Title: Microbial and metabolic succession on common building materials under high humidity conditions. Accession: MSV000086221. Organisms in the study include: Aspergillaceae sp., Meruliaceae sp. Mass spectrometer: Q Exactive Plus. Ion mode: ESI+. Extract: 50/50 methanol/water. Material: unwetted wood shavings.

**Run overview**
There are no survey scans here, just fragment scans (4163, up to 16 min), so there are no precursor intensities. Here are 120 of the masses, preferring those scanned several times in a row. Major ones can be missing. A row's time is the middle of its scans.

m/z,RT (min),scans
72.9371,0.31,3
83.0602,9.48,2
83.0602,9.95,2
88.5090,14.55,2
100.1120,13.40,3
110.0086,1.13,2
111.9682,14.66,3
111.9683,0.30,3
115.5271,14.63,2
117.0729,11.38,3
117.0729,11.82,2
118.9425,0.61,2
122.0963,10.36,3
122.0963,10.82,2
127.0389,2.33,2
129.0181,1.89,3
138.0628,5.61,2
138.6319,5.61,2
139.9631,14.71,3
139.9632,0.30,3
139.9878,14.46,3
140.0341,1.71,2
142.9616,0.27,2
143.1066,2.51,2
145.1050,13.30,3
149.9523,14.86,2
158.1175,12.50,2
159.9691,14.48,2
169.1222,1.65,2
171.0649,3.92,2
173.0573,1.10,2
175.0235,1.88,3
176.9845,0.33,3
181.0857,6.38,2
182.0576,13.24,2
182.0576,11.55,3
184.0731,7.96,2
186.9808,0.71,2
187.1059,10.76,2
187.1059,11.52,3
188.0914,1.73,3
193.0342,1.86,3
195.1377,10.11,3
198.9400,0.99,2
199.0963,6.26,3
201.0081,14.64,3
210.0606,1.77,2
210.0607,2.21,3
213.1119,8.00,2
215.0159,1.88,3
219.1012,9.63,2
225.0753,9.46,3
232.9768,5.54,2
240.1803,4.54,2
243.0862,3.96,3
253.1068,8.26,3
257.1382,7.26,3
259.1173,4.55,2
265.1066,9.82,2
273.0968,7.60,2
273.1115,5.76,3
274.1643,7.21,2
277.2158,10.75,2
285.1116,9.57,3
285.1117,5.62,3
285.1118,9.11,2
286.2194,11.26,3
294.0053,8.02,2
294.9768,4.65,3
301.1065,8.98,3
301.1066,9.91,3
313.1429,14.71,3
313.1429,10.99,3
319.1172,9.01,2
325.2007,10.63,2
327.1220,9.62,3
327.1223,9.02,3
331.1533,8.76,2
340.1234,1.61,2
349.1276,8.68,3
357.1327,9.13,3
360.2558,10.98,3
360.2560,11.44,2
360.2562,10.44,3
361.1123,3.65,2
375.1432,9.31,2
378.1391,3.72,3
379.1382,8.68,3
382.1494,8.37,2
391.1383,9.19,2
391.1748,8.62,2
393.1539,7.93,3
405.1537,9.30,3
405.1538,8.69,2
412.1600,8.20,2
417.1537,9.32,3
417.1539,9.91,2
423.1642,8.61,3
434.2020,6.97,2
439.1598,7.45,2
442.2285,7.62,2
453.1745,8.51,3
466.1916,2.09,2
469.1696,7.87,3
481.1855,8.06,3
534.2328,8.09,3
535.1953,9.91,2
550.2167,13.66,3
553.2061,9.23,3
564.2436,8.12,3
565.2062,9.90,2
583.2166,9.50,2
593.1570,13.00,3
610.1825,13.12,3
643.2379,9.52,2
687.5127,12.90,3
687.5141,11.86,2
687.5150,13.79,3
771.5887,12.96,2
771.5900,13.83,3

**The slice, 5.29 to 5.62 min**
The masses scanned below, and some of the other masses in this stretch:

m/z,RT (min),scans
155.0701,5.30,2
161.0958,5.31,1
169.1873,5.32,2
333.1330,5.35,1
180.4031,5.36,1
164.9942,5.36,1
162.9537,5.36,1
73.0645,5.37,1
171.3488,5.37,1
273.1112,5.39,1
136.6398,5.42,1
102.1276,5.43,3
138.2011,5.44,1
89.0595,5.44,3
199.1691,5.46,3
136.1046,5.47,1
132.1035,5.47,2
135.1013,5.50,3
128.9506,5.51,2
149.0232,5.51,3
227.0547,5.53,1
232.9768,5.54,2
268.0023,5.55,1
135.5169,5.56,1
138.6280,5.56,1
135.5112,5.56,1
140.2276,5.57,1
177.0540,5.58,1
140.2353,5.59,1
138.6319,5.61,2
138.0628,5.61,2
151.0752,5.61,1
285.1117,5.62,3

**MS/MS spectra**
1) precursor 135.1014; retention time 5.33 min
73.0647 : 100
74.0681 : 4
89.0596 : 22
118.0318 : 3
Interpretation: The ion is C6H15O3+. Confidence 1.00.
Annotated peaks:
73.0647 = C4H9O+ (C2H6O2 lost)
89.0596 = C4H9O2+ (C2H6O lost)

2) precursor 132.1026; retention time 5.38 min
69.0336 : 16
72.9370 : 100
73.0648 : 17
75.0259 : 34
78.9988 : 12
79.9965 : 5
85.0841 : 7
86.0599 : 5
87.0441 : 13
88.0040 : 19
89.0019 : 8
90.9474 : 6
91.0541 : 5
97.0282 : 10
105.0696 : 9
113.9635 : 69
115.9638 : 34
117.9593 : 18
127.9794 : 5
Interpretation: Mass differences fit C2H7N to 87.0441. Small ions: 87.0441 C4H7O2+, 73.0648 C4H9O+. No confident formula. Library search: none.

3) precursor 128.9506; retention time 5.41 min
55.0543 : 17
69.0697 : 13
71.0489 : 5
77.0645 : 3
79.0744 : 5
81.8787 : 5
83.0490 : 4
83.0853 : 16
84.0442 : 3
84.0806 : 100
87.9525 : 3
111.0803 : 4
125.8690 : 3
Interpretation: No confident formula. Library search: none.

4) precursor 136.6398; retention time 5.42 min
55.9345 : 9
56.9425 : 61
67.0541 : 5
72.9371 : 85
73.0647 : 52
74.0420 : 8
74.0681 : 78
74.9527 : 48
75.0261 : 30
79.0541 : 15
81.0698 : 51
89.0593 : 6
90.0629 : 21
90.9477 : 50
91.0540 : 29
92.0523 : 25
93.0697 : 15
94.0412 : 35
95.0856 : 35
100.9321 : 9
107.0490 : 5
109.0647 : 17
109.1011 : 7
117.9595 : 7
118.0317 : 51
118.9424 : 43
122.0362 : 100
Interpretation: No confident formula. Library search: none.

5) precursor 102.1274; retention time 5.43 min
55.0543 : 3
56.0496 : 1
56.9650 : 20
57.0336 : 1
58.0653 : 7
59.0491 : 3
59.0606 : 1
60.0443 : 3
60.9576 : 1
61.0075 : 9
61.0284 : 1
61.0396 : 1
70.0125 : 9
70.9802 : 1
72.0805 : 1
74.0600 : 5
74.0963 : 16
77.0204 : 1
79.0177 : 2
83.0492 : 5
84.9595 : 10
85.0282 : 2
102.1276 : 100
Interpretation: The ion is C6H16N+.

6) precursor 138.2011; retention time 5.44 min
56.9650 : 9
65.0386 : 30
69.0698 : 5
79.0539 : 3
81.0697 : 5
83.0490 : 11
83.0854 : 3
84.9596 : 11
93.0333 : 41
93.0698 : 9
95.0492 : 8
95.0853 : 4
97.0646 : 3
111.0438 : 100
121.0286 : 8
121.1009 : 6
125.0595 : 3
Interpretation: No confident formula. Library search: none.

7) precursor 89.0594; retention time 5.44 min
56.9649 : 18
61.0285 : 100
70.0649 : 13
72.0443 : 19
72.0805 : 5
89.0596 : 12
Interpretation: Mass differences fit C2H4 to 61.0285. Small ions: 61.0285 C2H5O2+. No confident formula. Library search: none.

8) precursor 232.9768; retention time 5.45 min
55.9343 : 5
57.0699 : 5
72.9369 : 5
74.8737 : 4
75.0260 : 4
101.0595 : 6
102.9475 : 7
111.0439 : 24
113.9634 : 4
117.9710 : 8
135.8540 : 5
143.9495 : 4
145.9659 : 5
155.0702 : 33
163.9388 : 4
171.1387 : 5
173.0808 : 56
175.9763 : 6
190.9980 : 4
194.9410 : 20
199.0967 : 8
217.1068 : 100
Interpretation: No confident formula. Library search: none.

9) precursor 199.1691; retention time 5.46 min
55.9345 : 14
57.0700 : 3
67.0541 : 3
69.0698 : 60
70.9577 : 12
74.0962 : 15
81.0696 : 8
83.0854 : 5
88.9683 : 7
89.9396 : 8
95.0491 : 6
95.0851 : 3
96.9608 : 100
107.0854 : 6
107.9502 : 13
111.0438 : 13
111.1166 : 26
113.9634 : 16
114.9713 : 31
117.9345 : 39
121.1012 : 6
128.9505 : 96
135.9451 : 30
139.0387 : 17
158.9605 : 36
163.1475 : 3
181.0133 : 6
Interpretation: C12H23O2+; most likely C12H22O2 as [M+H]+. No structure assigned. Much of the strong signal is not assigned to this ion.

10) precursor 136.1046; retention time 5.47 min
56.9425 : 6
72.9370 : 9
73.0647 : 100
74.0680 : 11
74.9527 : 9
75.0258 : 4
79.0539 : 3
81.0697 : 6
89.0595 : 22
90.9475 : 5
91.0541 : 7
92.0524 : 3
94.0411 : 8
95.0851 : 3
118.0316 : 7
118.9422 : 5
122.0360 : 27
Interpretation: Likely 2-(2-Ethoxyethoxy)ethanol, CCOCCOCCO (C6H14O3, [M+H]+). The selected precursor is its M+1 isotope peak. Confidence 0.75.

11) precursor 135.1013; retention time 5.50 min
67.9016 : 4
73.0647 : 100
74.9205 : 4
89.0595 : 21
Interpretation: Likely 2-(2-Ethoxyethoxy)ethanol, CCOCCOCCO (C6H14O3, [M+H]+). Confidence 0.80.
Annotated peaks:
73.0647 = C4H9O+ (*CCOCC)
89.0595 = C4H9O2+ (C2H6O lost)
Structure candidates for C6H14O3 [M+H]+, most likely first:
2-(2-Ethoxyethoxy)ethanol, CCOCCOCCO 0.80
none of these 0.20

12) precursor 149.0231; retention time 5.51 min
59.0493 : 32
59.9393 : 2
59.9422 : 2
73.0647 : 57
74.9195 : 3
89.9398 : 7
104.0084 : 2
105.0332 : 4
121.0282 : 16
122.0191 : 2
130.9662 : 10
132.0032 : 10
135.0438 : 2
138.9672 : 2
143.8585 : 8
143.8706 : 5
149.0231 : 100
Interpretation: Ion formula probably C8H5O3+. Another ion of the same compound would help confirm this.

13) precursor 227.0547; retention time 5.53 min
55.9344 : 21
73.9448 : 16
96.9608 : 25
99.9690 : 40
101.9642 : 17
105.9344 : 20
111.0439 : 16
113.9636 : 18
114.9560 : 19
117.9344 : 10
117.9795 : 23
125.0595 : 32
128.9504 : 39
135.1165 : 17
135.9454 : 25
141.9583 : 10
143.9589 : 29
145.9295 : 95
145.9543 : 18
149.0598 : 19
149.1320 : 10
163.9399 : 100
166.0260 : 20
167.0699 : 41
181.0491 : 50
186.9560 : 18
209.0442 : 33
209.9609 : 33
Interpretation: C10H11O6+; most likely C10H10O6 as [M+H]+. No structure assigned. Much of the strong signal is not assigned to this ion.

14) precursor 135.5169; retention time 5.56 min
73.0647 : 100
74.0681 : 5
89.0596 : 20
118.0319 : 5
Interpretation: No confident formula. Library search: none.

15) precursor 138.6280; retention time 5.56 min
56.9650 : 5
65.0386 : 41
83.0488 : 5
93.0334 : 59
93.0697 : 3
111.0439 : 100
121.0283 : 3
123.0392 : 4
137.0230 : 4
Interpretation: No confident formula. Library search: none.

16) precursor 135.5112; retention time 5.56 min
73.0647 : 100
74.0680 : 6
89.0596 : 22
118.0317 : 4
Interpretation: No confident formula. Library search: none.

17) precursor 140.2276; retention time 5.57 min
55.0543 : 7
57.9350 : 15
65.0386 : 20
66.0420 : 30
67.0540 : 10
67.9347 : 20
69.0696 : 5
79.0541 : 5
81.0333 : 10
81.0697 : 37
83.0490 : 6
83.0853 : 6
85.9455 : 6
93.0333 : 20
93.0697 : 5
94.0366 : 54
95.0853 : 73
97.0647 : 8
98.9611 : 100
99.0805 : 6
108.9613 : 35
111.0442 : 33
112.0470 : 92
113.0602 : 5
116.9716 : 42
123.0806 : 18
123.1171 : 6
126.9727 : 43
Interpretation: No confident formula. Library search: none.

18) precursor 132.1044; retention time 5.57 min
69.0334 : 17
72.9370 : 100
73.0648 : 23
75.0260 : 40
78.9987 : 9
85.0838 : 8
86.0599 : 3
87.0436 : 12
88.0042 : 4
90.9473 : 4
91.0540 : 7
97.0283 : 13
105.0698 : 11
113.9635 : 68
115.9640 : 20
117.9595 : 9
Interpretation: Ion formula probably C6H14NO2+. Much of the strong signal is not assigned to this ion.

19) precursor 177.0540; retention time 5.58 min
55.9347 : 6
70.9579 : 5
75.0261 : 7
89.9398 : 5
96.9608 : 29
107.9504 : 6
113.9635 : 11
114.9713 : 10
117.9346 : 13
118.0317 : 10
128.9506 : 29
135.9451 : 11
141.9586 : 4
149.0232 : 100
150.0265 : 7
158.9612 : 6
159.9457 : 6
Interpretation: Tentatively Monoethyl phthalate, CCOC(=O)c1ccccc1C(=O)O (C10H10O4, [M+H-H2O]+). Much of the strong signal is not assigned to this ion.

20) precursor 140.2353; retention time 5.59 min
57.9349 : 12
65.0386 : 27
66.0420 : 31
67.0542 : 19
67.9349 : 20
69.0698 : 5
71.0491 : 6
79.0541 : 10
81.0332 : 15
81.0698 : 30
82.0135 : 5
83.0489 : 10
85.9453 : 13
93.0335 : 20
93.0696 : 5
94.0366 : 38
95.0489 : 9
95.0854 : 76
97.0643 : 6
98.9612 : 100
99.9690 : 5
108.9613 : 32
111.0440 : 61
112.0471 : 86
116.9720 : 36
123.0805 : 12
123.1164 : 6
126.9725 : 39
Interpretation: No confident formula. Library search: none.

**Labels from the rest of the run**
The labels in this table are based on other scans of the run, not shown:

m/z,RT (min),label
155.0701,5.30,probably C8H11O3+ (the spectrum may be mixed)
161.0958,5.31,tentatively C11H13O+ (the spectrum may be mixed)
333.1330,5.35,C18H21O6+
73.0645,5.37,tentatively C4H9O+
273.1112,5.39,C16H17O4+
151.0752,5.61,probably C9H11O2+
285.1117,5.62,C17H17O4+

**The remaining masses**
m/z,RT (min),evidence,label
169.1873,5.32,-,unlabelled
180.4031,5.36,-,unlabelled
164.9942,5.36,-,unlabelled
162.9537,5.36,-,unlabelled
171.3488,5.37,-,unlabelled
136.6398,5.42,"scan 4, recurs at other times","unlabelled (perhaps background, or a peak's tail)"
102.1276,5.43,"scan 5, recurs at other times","probably C6H16N+ (perhaps background, or a peak's tail)"
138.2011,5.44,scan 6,unlabelled
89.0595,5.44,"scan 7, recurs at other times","unlabelled (perhaps background, or a peak's tail)"
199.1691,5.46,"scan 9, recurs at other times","probably C12H22O2 [M+H]+ (the spectrum may be mixed) (perhaps background, or a peak's tail)"
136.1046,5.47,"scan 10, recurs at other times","perhaps an isotope peak of C6H15O3+ (perhaps background, or a peak's tail)"
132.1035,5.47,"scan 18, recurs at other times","tentatively C6H14NO2+ (the spectrum may be mixed) (perhaps background, or a peak's tail)"
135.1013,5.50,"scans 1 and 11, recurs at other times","likely 2-(2-Ethoxyethoxy)ethanol, C6H14O3 [M+H]+, usually a lab contaminant (perhaps background, or a peak's tail)"
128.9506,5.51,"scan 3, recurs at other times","unlabelled (perhaps background, or a peak's tail)"
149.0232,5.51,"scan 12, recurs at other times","tentatively C8H5O3+ (perhaps background, or a peak's tail)"
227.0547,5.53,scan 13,probably C10H10O6 [M+H]+ (the spectrum may be mixed)
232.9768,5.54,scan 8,unlabelled
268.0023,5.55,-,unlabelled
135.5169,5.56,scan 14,unlabelled
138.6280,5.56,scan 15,unlabelled
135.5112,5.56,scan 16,unlabelled
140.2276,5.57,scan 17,unlabelled
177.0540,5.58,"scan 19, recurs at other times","tentatively Monoethyl phthalate, C10H10O4 [M+H-H2O]+ (the spectrum may be mixed), usually a lab contaminant (perhaps background, or a peak's tail)"
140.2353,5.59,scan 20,unlabelled
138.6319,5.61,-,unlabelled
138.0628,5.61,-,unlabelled